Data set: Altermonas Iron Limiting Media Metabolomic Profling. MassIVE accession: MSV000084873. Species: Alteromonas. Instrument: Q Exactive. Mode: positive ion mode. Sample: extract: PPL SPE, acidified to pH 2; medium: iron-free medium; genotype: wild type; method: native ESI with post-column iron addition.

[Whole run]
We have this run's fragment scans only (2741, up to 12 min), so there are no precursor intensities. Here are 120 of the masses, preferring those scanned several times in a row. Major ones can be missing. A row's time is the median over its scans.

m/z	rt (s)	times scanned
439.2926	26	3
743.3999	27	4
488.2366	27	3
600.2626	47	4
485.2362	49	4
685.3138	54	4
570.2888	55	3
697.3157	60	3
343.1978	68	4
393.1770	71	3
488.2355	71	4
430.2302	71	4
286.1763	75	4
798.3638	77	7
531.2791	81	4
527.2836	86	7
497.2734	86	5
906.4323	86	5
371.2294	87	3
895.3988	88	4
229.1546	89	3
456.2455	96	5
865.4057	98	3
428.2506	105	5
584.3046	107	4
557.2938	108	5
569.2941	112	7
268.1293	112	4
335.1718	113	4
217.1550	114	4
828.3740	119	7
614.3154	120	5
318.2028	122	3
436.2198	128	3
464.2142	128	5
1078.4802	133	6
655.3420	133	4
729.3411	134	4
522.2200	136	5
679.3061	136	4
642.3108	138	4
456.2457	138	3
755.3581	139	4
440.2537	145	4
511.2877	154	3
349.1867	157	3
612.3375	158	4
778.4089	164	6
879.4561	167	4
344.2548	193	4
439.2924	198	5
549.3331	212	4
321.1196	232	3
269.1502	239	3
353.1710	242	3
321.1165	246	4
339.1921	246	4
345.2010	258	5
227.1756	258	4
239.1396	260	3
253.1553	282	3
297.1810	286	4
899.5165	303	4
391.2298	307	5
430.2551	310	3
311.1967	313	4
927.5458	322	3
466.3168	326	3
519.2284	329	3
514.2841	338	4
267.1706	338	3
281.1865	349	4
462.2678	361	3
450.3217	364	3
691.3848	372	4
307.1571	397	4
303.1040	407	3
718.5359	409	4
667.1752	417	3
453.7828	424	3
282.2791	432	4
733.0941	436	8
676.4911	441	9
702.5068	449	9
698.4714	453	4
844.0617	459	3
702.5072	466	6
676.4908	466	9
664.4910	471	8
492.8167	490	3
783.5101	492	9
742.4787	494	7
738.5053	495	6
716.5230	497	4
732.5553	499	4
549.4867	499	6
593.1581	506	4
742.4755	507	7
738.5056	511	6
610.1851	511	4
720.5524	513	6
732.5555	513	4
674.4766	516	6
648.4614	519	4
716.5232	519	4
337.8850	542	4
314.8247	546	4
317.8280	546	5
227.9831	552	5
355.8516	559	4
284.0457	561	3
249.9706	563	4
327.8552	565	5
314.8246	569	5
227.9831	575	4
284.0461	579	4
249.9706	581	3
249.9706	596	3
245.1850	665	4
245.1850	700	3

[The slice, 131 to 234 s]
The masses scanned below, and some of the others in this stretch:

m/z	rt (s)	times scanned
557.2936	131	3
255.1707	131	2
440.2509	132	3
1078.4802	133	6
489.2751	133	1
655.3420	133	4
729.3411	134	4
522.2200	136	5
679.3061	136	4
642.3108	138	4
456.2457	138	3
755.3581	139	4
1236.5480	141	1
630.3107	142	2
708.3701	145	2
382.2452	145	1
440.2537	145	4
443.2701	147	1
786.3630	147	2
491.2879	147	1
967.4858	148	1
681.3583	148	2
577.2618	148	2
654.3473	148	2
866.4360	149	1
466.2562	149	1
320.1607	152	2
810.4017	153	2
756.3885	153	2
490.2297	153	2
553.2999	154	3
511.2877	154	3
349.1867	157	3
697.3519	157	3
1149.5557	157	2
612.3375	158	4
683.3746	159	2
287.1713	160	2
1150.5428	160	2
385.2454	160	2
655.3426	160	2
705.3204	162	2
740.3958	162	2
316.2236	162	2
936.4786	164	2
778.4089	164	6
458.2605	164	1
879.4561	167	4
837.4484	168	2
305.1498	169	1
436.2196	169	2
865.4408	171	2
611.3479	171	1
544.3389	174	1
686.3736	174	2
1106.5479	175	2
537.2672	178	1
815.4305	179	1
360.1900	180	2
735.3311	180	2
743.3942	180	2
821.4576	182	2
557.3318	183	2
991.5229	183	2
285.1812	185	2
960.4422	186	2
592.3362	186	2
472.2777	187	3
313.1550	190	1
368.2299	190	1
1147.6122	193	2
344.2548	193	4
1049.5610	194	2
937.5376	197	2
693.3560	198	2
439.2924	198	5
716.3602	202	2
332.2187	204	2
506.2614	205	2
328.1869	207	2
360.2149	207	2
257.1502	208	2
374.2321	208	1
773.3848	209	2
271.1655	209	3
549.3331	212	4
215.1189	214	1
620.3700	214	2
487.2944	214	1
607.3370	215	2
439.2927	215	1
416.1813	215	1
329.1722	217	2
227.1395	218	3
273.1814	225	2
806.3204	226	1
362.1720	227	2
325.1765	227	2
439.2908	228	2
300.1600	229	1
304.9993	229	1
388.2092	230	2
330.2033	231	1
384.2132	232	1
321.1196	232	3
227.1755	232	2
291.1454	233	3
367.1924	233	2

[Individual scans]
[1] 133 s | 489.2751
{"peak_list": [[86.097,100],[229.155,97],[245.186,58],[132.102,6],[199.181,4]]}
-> Ion formula probably C21H38N5O8+. The selected precursor is its M+1 isotope peak. Estimated probability 0.56.

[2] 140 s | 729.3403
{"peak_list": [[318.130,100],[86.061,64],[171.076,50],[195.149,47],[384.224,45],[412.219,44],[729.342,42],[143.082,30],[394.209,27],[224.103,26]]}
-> Ion formula probably C30H49N8O13+. Estimated probability 0.59.
Assigned peaks: 729.342: C30H49N8O13+ precursor | 224.103: C10H14N3O3+ | 195.149: C11H19N2O+ | 171.076: C7H11N2O3+ | 143.082: C6H11N2O2+ | 86.061: C4H8NO+

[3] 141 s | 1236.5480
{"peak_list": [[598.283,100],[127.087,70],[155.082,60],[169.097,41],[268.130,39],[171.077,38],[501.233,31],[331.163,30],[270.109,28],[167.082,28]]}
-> By mass alone: 171.077 C7H11N2O3+, 169.097 C8H13N2O2+, 167.082 C8H11N2O2+, 155.082 C7H11N2O2+, 127.087 C6H11N2O+.

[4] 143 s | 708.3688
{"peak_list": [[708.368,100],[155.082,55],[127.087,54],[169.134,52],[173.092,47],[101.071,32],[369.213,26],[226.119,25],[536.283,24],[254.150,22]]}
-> C31H50N9O10+; most likely C31H49N9O10 as [M+H]+. No structure assigned. Estimated probability 0.83.
Assigned peaks: 708.368: C31H50N9O10+ precursor | 254.150: C12H20N3O3+ | 226.119: C10H16N3O3+ | 173.092: C7H13N2O3+ | 169.134: C9H17N2O+ | 155.082: C7H11N2O2+ | 127.087: C6H11N2O+ | 101.071: C4H9N2O+

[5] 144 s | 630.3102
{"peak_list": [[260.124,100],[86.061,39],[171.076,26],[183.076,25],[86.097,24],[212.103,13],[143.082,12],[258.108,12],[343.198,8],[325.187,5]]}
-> C26H44N7O11+; most likely C26H43N7O11 as [M+H]+. No structure assigned. Estimated probability 0.81.
Assigned peaks: 260.124: C10H18N3O5+ | 258.108: C10H16N3O5+ | 212.103: C9H14N3O3+ | 183.076: C8H11N2O3+ | 171.076: C7H11N2O3+ | 143.082: C6H11N2O2+ | 86.097: C5H12N+ | 86.061: C4H8NO+

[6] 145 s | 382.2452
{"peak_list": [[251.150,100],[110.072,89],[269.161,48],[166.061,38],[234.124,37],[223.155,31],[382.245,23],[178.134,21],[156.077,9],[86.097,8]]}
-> C18H32N5O4+; most likely C18H31N5O4 as [M+H]+. No structure assigned. Estimated probability 0.98. Class: Polypeptides.
Ranked candidates for C18H31N5O4 [M+H]+: CC(C)CC(N)C(=O)NC(Cc1cnc[nH]1)C(=O)NC(CC(C)C)C(=O)O 0.15 | CCC(C)C(NC(=O)C(Cc1cnc[nH]1)NC(=O)C(N)CC(C)C)C(=O)O 0.09 | CCC(C)C(N)C(=O)NC(Cc1cnc[nH]1)C(=O)NC(CC(C)C)C(=O)O 0.05 | CCC(C)C(N)C(=O)NC(Cc1cnc[nH]1)C(=O)NC(C(=O)O)C(C)CC 0.04 | not listed 0.67
Assigned peaks: 382.245: C18H32N5O4+ precursor | 269.161: C12H21N4O3+ | 251.150: C12H19N4O2+ | 234.124: C12H16N3O2+ | 223.155: C11H19N4O+ | 178.134: C10H16N3+ | 166.061: C7H8N3O2+ | 156.077: C6H10N3O2+ | 110.072: C5H8N3+ | 86.097: C5H12N+

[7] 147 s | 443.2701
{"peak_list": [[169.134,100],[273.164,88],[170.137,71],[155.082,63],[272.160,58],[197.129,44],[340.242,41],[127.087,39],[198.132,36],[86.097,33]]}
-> By mass alone: 155.082 C7H11N2O2+, 127.087 C6H11N2O+, 86.097 C5H12N+. Commonly read as 86.097 (leucine or isoleucine immonium), though other structures fit.

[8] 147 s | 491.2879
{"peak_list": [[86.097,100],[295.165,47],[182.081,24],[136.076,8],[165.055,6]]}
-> Formula candidates: C23H44N2O7P+, score 0.22. By mass alone: 136.076 C8H10NO+, 86.097 C5H12N+. Commonly read as 86.097 (leucine or isoleucine immonium), though other structures fit.

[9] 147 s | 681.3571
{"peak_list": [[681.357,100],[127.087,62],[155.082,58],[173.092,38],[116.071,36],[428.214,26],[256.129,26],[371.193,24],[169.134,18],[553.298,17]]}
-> By mass alone: 173.092 C7H13N2O3+, 155.082 C7H11N2O2+, 127.087 C6H11N2O+, 116.071 C5H10NO2+.

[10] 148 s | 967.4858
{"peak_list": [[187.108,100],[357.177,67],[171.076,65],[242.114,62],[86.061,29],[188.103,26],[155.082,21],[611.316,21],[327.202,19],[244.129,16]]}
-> C41H67N12O15+; most likely C41H66N12O15 as [M+H]+. No structure assigned. Estimated probability 0.75.
Assigned peaks: 244.129: C10H18N3O4+ | 242.114: C10H16N3O4+ | 188.103: C7H14N3O3+ | 187.108: C8H15N2O3+ | 171.076: C7H11N2O3+ | 155.082: C7H11N2O2+ | 86.061: C4H8NO+

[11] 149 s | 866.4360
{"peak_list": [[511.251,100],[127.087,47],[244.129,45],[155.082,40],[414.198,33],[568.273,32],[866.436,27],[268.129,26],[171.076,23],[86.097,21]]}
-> By mass alone: 171.076 C7H11N2O3+, 155.082 C7H11N2O2+, 127.087 C6H11N2O+, 86.097 C5H12N+. Commonly read as 86.097 (leucine or isoleucine immonium), though other structures fit.

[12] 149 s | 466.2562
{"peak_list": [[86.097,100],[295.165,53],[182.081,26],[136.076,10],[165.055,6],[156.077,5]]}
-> Ion formula probably C23H36N3O7+. Estimated probability 0.61.
Assigned peaks: 295.165: C15H23N2O4+ | 182.081: C9H12NO3+ | 165.055: C9H9O3+ | 156.077: C6H10N3O2+ | 136.076: C8H10NO+ | 86.097: C5H12N+

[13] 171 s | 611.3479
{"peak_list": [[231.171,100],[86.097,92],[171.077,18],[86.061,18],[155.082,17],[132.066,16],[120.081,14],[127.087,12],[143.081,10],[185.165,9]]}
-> Formula candidates: C30H51N4O7S+, score 0.11. By mass alone: 171.077 C7H11N2O3+, 155.082 C7H11N2O2+, 143.081 C6H11N2O2+, 132.066 C5H10NO3+, 127.087 C6H11N2O+, 120.081 C8H10N+, 86.097 C5H12N+, 86.061 C4H8NO+. Commonly read as 86.097 (leucine or isoleucine immonium), though other structures fit.

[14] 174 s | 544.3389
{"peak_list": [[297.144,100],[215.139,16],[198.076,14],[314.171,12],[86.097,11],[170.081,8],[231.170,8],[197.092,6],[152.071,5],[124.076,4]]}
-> Formula candidates: C30H46N3O6+, score 0.59. If C30H46N3O6+: peaks explained: 314.171 C14H24N3O5+, 297.144 C14H21N2O5+, 231.170 C11H23N2O3+, 215.139 C10H19N2O3+, 198.076 C9H12NO4+, 197.092 C9H13N2O3+, 170.081 C8H12NO3+, 152.071 C8H10NO2+, 124.076 C7H10NO+, 86.097 C5H12N+.

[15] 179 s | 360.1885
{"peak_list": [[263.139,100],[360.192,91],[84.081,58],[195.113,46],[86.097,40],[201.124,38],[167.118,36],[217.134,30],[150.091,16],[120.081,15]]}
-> By mass alone: 150.091 C9H12NO+, 120.081 C8H10N+, 86.097 C5H12N+, 84.081 C5H10N+. Commonly read as 120.081 (phenylalanine immonium), 86.097 (leucine or isoleucine immonium), 84.081 (lysine or pipecolate immonium), though other structures fit.

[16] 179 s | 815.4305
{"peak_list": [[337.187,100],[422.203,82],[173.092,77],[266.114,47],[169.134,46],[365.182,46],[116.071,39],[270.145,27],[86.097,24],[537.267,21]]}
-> By mass alone: 173.092 C7H13N2O3+, 169.134 C9H17N2O+, 116.071 C5H10NO2+, 86.097 C5H12N+. Commonly read as 86.097 (leucine or isoleucine immonium), though other structures fit.

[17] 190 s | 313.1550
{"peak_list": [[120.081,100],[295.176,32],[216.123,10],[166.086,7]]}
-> [M+H]+ of C18H20N2O3; probably Phe-Phe, NC(Cc1ccccc1)C(=O)NC(Cc1ccccc1)C(=O)O or a near isomer. Estimated probability 0.82. Class: Carboxylic acids and derivatives.
Assigned peaks: 166.086: C9H12NO2+ | 120.081: C8H10N+

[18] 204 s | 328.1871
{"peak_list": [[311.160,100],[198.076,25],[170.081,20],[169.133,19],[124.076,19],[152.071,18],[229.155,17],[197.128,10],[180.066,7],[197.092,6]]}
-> The ion is C15H26N3O5+. Estimated probability 0.99. Class: Carboxylic acids and derivatives.
Assigned peaks: 311.160: C15H23N2O5+ (NH3 lost) | 229.155: C11H21N2O3+ (C4H5NO2 lost) | 198.076: C9H12NO4+ | 197.128: C10H17N2O2+ | 197.092: C9H13N2O3+ | 180.066: C9H10NO3+ | 170.081: C8H12NO3+ | 169.133: C9H17N2O+ | 152.071: C8H10NO2+ | 124.076: C7H10NO+

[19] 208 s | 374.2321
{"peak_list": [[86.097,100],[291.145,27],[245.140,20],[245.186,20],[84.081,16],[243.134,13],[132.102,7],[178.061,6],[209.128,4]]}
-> By mass alone: 132.102 C6H14NO2+, 86.097 C5H12N+, 84.081 C5H10N+. Commonly read as 86.097 (leucine or isoleucine immonium), 84.081 (lysine or pipecolate immonium), though other structures fit.

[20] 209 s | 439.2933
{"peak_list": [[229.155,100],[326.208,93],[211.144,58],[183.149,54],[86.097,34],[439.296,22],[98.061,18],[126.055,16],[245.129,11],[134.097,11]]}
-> C22H39N4O5+; most likely C22H38N4O5 as [M+H]+. No structure assigned. Estimated probability 0.96. Class: Polypeptides.
Ranked candidates for C22H38N4O5 [M+H]+: CC(C)CC(N)C(=O)N1CCCC1C(=O)N1CCCC1C(=O)NC(CC(C)C)C(=O)O 0.09 | CCC(C)C(N)C(=O)N1CCCC1C(=O)N1CCCC1C(=O)NC(CC(C)C)C(=O)O (in silico) 0.07 | CCC(C)C(NC(=O)C1CCCN1C(=O)C1CCCN1C(=O)C(N)CC(C)C)C(=O)O (in silico) 0.04 | CCC(C)C(N)C(=O)N1CCCC1C(=O)N1CCCC1C(=O)NC(C(=O)O)C(C)CC (in silico) 0.04 | not listed 0.76
Assigned peaks: 439.296: C22H39N4O5+ precursor | 326.208: C16H28N3O4+ | 229.155: C11H21N2O3+ | 211.144: C11H19N2O2+ | 183.149: C10H19N2O+ | 134.097: C9H12N+ | 126.055: C6H8NO2+ | 98.061: C5H8NO+ | 86.097: C5H12N+

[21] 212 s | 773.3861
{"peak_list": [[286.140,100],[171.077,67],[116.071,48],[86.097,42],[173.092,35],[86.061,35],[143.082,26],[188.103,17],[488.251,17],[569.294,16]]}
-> C36H53N8O11+; most likely C36H52N8O11 as [M+H]+. No structure assigned. Estimated probability 0.92. Class: Carboxylic acids and derivatives.
Assigned peaks: 286.140: C12H20N3O5+ | 188.103: C7H14N3O3+ | 173.092: C7H13N2O3+ | 171.077: C7H11N2O3+ | 143.082: C6H11N2O2+ | 116.071: C5H10NO2+ | 86.097: C5H12N+ | 86.061: C4H8NO+

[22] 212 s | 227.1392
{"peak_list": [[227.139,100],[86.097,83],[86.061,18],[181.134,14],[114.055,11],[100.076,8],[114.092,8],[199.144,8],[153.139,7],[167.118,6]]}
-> The ion is C11H19N2O3+. Estimated probability 1.00. Class: Carboxylic acids and derivatives.
Assigned peaks: 227.139: C11H19N2O3+ precursor | 199.144: C10H19N2O2+ (CO lost) | 181.134: C10H17N2O+ (CH2O2 lost) | 167.118: C9H15N2O+ (C2H4O2 lost) | 153.139: C9H17N2+ (C2H2O3 lost) | 114.092: C6H12NO+ | 114.055: C5H8NO2+ | 100.076: C5H10NO+ | 86.097: C5H12N+ | 86.061: C4H8NO+

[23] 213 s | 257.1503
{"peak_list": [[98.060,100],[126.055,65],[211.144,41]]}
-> C12H21N2O4+; most likely C12H20N2O4 as [M+H]+. No structure assigned. Estimated probability 0.91. Class: Carboxylic acids and derivatives.
Ranked candidates for C12H20N2O4 [M+H]+: CCC(C)C(NC(=O)CN1CCCC1=O)C(=O)O 0.16 | CCC(C)C(NC(=O)C1CCCN1C=O)C(=O)O (in silico) 0.12 | not listed 0.72
Assigned peaks: 211.144: C11H19N2O2+ (CH2O2 lost) | 126.055: C6H8NO2+ | 98.060: C5H8NO+

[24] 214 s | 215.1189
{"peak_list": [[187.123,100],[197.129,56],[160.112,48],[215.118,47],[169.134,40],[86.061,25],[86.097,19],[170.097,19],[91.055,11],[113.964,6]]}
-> Ion formula probably C13H15N2O+. Possibly formed in the source. Estimated probability 0.76.
Assigned peaks: 215.118: C13H15N2O+ precursor | 187.123: C12H15N2+ (CO lost) | 170.097: C12H12N+ (CH3NO lost) | 160.112: C11H14N+ (C2HNO lost) | 91.055: C7H7+ | 86.061: C4H8NO+

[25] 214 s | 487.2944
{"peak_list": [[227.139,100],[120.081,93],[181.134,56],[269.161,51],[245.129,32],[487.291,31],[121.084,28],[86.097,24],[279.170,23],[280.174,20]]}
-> By mass alone: 120.081 C8H10N+, 86.097 C5H12N+. Commonly read as 120.081 (phenylalanine immonium), 86.097 (leucine or isoleucine immonium), though other structures fit.

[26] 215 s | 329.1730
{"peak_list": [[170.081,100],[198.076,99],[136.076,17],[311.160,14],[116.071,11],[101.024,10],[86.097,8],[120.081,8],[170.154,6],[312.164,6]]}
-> C15H25N2O6+; most likely C15H24N2O6 as [M+H]+. No structure assigned. Estimated probability 0.99.
Ranked candidates for C15H24N2O6 [M+H]+: CCC(C)C(NC(=O)C1CCCN1C(=O)CCC(=O)O)C(=O)O (in silico) 0.14 | CC(C)CC(NC(=O)C1CCCN1C(=O)CCC(=O)O)C(=O)O (in silico) 0.06 | not listed 0.80
Assigned peaks: 311.160: C15H23N2O5+ (H2O lost) | 198.076: C9H12NO4+ | 170.154: C10H20NO+ | 170.081: C8H12NO3+ | 136.076: C8H10NO+ | 120.081: C8H10N+ | 116.071: C5H10NO2+ | 101.024: C4H5O3+ | 86.097: C5H12N+

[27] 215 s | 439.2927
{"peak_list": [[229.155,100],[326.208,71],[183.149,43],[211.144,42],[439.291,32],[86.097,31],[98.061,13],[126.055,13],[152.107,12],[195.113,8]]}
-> C22H39N4O5+; most likely C22H38N4O5 as [M+H]+. No structure assigned. Estimated probability 0.94. Class: Polypeptides.
Ranked candidates for C22H38N4O5 [M+H]+: CC(C)CC(N)C(=O)N1CCCC1C(=O)N1CCCC1C(=O)NC(CC(C)C)C(=O)O 0.09 | CCC(C)C(N)C(=O)N1CCCC1C(=O)N1CCCC1C(=O)NC(CC(C)C)C(=O)O (in silico) 0.07 | CCC(C)C(NC(=O)C1CCCN1C(=O)C1CCCN1C(=O)C(N)CC(C)C)C(=O)O (in silico) 0.04 | CCC(C)C(N)C(=O)N1CCCC1C(=O)N1CCCC1C(=O)NC(C(=O)O)C(C)CC (in silico) 0.04 | not listed 0.76
Assigned peaks: 439.291: C22H39N4O5+ precursor | 326.208: C16H28N3O4+ | 229.155: C11H21N2O3+ | 211.144: C11H19N2O2+ | 195.113: C10H15N2O2+ | 183.149: C10H19N2O+ | 152.107: C9H14NO+ | 126.055: C6H8NO2+ | 98.061: C5H8NO+ | 86.097: C5H12N+

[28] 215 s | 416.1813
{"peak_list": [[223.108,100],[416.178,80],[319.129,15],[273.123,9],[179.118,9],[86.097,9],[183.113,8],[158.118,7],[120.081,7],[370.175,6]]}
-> By mass alone: 158.118 C8H16NO2+, 120.081 C8H10N+, 86.097 C5H12N+.

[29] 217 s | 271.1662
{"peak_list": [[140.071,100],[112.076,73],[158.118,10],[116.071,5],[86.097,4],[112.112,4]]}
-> The ion is C13H23N2O4+. Estimated probability 1.00. Class: Carboxylic acids and derivatives.
Assigned peaks: 158.118: C8H16NO2+ | 140.071: C7H10NO2+ | 116.071: C5H10NO2+ | 112.112: C7H14N+ | 112.076: C6H10NO+ | 86.097: C5H12N+

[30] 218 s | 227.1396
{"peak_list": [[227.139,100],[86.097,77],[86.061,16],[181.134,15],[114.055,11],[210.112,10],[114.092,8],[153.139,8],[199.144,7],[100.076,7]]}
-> The ion is C11H19N2O3+. Estimated probability 1.00. Class: Carboxylic acids and derivatives.
Assigned peaks: 227.139: C11H19N2O3+ precursor | 210.112: C11H16NO3+ (NH3 lost) | 199.144: C10H19N2O2+ (CO lost) | 181.134: C10H17N2O+ (CH2O2 lost) | 153.139: C9H17N2+ (C2H2O3 lost) | 114.092: C6H12NO+ | 114.055: C5H8NO2+ | 100.076: C5H10NO+ | 86.097: C5H12N+ | 86.061: C4H8NO+

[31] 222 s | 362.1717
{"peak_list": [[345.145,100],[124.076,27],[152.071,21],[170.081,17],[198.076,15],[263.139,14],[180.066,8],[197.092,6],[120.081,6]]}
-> The ion is C18H24N3O5+. Estimated probability 0.99. Class: Carboxylic acids and derivatives.
Assigned peaks: 345.145: C18H21N2O5+ (NH3 lost) | 263.139: C14H19N2O3+ (C4H5NO2 lost) | 198.076: C9H12NO4+ | 197.092: C9H13N2O3+ | 180.066: C9H10NO3+ | 170.081: C8H12NO3+ | 152.071: C8H10NO2+ | 124.076: C7H10NO+ | 120.081: C8H10N+

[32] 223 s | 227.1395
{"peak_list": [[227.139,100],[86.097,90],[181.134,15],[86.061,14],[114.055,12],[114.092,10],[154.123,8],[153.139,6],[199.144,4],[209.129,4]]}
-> C11H19N2O3+; most likely C11H18N2O3 as [M+H]+. No structure assigned. Estimated probability 0.95. Class: Carboxylic acids and derivatives.
Ranked candidates for C11H18N2O3 [M+H]+: CC(C)CC1NC(=O)C2C(O)CCN2C1=O 0.27 | cyclo(L-Leu-L-4-Hyp), CC(C)CC1NC(=O)C2CC(O)CN2C1=O 0.12 | cyclo(2-Hydroxy-Pro-Leu), CC(C)CC1NC(=O)C2(O)CCCN2C1=O 0.09 | CCC(C)C1NC(=O)C2C(O)CCN2C1=O 0.06 | CC(C)CC1N=C(O)C2CCC(O)N2C1=O 0.06 | not listed 0.40
Assigned peaks: 227.139: C11H19N2O3+ precursor | 209.129: C11H17N2O2+ (H2O lost) | 199.144: C10H19N2O2+ (CO lost) | 181.134: C10H17N2O+ (CH2O2 lost) | 154.123: C9H16NO+ (C2H3NO2 lost) | 153.139: C9H17N2+ (C2H2O3 lost) | 114.092: C6H12NO+ | 114.055: C5H8NO2+ | 86.097: C5H12N+ | 86.061: C4H8NO+

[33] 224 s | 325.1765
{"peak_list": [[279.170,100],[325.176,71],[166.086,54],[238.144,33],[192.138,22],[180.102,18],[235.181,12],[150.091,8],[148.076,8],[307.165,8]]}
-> C16H25N2O5+; most likely C16H24N2O5 as [M+H]+. No structure assigned. Estimated probability 0.81. Class: Carboxylic acids and derivatives.
Assigned peaks: 325.176: C16H25N2O5+ precursor | 307.165: C16H23N2O4+ (H2O lost) | 279.170: C15H23N2O3+ (CH2O2 lost) | 238.144: C13H20NO3+ (C3H5NO2 lost) | 235.181: C14H23N2O+ (C2H2O4 lost) | 192.138: C12H18NO+ | 180.102: C10H14NO2+ | 166.086: C9H12NO2+ | 150.091: C9H12NO+ | 148.076: C9H10NO+

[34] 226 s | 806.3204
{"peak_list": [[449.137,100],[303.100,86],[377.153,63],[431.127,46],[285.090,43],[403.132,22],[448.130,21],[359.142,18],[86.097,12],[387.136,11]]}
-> By mass alone: 86.097 C5H12N+.

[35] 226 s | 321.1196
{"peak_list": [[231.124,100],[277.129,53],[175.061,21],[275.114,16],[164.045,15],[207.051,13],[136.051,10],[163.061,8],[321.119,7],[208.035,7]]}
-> C14H17N4O5+; most likely C14H16N4O5 as [M+H]+. No structure assigned. Estimated probability 1.00. Class: Carboxylic acids and derivatives.
Assigned peaks: 321.119: C14H17N4O5+ precursor | 277.129: C13H17N4O3+ (CO2 lost) | 275.114: C13H15N4O3+ (CH2O2 lost) | 231.124: C12H15N4O+ (C2H2O4 lost) | 208.035: C8H6N3O4+ | 207.051: C8H7N4O3+ | 175.061: C8H7N4O+ | 164.045: C7H6N3O2+ | 163.061: C7H7N4O+ | 136.051: C6H6N3O+

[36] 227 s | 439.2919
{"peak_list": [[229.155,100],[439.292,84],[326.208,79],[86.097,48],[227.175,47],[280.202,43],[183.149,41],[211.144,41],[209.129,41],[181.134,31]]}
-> C22H39N4O5+; most likely C22H38N4O5 as [M+H]+. No structure assigned. Estimated probability 0.93.
Assigned peaks: 439.292: C22H39N4O5+ precursor | 326.208: C16H28N3O4+ | 280.202: C15H26N3O2+ | 229.155: C11H21N2O3+ | 227.175: C12H23N2O2+ | 211.144: C11H19N2O2+ | 209.129: C11H17N2O2+ | 183.149: C10H19N2O+ | 181.134: C10H17N2O+ | 86.097: C5H12N+

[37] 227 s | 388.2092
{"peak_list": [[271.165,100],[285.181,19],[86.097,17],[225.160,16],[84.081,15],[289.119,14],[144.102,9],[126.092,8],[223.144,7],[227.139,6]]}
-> Formula candidates: C17H30N3O7+, score 0.09. By mass alone: 144.102 C7H14NO2+, 126.092 C7H12NO+, 86.097 C5H12N+, 84.081 C5H10N+. Commonly read as 86.097 (leucine or isoleucine immonium), 84.081 (lysine or pipecolate immonium), though other structures fit.

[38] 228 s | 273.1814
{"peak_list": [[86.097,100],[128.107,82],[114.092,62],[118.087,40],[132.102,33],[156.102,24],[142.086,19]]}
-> C13H25N2O4+; most likely C13H24N2O4 as [M+H]+. No structure assigned. Estimated probability 0.99. Class: Carboxylic acids and derivatives.
Ranked candidates for C13H24N2O4 [M+H]+: CC(=O)NC(CC(C)C)C(=O)NC(C(=O)O)C(C)C 0.05 | CCC(C)C(NC(C)=O)C(=O)NC(C(=O)O)C(C)C (in silico) 0.05 | CC(=O)NC(C(=O)NC(CC(C)C)C(=O)O)C(C)C 0.04 | not listed 0.86
Assigned peaks: 156.102: C8H14NO2+ | 142.086: C7H12NO2+ | 132.102: C6H14NO2+ | 128.107: C7H14NO+ | 118.087: C5H12NO2+ | 114.092: C6H12NO+ | 86.097: C5H12N+

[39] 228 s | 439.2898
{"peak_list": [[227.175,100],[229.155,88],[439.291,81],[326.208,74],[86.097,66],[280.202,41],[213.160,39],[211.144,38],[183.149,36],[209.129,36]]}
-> C22H39N4O5+; most likely C22H38N4O5 as [M+H]+. No structure assigned. Estimated probability 0.93.
Assigned peaks: 439.291: C22H39N4O5+ precursor | 326.208: C16H28N3O4+ | 280.202: C15H26N3O2+ | 229.155: C11H21N2O3+ | 227.175: C12H23N2O2+ | 213.160: C11H21N2O2+ | 211.144: C11H19N2O2+ | 209.129: C11H17N2O2+ | 183.149: C10H19N2O+ | 86.097: C5H12N+

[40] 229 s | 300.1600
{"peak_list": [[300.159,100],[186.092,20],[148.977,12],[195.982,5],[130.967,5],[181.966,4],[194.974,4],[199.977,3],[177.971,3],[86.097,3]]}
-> C18H22NO3+; most likely C18H21NO3 as [M+H]+. No structure assigned.

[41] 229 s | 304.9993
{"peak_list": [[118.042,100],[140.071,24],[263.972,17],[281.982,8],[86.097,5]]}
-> Formula candidates: C10H10ClN2O5S+, score 0.10.

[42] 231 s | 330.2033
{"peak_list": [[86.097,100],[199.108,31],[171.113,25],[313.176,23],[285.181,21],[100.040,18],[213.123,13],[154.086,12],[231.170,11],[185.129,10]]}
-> C15H28N3O5+; most likely C15H27N3O5 as [M+H]+. No structure assigned. Estimated probability 0.73.
Assigned peaks: 313.176: C15H25N2O5+ (NH3 lost) | 285.181: C14H25N2O4+ (CH3NO lost) | 231.170: C11H23N2O3+ (C4H5NO2 lost) | 213.123: C10H17N2O3+ | 199.108: C9H15N2O3+ | 185.129: C9H17N2O2+ | 171.113: C8H15N2O2+ | 154.086: C8H12NO2+ | 100.040: C4H6NO2+ | 86.097: C5H12N+

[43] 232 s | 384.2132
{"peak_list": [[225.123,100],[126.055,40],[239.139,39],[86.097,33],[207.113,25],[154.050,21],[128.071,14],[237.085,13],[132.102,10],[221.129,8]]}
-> Formula C18H29N3O6 ([M+H]+), rings plus double bonds: 6. No structure assigned.
Assigned peaks: 239.139: C12H19N2O3+ | 225.123: C11H17N2O3+ | 221.129: C12H17N2O2+ | 207.113: C11H15N2O2+ | 154.050: C7H8NO3+ | 132.102: C6H14NO2+ | 128.071: C6H10NO2+ | 126.055: C6H8NO2+ | 86.097: C5H12N+

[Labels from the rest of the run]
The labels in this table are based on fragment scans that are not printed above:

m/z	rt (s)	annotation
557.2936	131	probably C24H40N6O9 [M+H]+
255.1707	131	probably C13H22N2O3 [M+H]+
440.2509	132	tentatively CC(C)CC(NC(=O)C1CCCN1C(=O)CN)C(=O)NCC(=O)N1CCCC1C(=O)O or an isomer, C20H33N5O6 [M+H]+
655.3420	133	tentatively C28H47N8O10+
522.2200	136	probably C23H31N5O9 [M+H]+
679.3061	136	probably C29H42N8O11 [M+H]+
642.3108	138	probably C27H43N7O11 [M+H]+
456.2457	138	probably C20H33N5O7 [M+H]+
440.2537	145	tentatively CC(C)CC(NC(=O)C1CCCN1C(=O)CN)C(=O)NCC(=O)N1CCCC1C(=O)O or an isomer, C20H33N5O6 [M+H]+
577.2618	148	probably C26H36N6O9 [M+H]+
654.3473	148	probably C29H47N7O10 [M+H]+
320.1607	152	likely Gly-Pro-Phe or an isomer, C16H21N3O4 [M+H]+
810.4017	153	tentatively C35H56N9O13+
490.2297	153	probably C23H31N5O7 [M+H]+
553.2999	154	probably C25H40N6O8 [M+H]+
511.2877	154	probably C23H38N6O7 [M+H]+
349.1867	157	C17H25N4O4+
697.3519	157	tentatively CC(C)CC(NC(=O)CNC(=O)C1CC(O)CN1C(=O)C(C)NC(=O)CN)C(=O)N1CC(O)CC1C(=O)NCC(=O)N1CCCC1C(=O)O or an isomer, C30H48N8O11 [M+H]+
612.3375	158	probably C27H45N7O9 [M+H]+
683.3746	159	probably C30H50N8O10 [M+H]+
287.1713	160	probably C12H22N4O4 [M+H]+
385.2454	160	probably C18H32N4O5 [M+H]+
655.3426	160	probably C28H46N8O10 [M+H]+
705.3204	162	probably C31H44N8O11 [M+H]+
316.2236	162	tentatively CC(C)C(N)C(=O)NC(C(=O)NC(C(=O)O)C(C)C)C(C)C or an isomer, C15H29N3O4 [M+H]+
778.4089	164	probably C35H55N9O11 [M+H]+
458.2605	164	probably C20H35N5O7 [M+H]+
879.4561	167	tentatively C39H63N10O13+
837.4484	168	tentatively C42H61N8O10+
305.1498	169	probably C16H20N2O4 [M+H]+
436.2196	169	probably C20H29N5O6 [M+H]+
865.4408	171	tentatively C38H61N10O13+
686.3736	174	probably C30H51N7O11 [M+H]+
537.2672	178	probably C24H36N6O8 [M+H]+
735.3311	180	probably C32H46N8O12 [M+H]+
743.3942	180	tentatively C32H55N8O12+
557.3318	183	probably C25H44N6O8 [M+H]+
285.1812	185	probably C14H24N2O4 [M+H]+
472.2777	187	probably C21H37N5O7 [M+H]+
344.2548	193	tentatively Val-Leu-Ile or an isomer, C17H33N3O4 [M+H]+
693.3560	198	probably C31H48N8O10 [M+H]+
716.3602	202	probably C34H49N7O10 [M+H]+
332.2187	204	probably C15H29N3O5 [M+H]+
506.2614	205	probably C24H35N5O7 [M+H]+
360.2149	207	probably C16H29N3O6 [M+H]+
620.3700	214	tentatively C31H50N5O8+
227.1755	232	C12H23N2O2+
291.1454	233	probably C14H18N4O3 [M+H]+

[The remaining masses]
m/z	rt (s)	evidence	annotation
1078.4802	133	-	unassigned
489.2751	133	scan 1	perhaps an isotope peak of C21H38N5O8+
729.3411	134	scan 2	tentatively C30H49N8O13+
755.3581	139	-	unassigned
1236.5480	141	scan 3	unassigned
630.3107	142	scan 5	probably C26H43N7O11 [M+H]+
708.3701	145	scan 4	probably C31H49N9O10 [M+H]+
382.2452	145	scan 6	probably C18H31N5O4 [M+H]+
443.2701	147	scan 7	unassigned
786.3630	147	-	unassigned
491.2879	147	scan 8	unassigned
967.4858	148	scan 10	probably C41H66N12O15 [M+H]+
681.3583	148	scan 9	unassigned
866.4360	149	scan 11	unassigned
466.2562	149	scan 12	tentatively C23H36N3O7+
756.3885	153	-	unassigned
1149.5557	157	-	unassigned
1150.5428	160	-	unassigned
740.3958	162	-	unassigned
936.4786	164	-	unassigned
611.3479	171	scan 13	unassigned
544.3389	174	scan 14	unassigned
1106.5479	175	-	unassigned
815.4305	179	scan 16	unassigned
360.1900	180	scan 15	unassigned
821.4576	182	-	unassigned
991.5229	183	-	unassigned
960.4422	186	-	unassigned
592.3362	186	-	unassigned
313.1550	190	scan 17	likely Phe-Phe or an isomer, C18H20N2O3 [M+H]+
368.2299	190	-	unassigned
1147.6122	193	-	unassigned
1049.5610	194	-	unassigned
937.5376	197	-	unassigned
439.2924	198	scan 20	probably C22H38N4O5 [M+H]+
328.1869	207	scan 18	C15H26N3O5+
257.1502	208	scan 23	probably C12H20N2O4 [M+H]+
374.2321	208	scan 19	unassigned
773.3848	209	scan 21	probably C36H52N8O11 [M+H]+
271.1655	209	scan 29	C13H23N2O4+
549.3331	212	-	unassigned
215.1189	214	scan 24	tentatively C13H15N2O+
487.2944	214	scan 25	unassigned
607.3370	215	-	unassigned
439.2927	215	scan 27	probably C22H38N4O5 [M+H]+
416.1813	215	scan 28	unassigned
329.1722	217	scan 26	probably C15H24N2O6 [M+H]+
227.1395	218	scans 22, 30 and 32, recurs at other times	probably C11H18N2O3 [M+H]+ (perhaps background, or a peak's tail)
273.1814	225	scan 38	probably C13H24N2O4 [M+H]+
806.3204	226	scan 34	unassigned
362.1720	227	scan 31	C18H24N3O5+
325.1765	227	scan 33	probably C16H24N2O5 [M+H]+
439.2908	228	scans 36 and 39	probably C22H38N4O5 [M+H]+
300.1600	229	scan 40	probably C18H21NO3 [M+H]+
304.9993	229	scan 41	unassigned
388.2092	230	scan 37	unassigned
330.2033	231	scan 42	probably C15H27N3O5 [M+H]+
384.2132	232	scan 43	probably C18H29N3O6 [M+H]+
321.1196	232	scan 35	probably C14H16N4O5 [M+H]+
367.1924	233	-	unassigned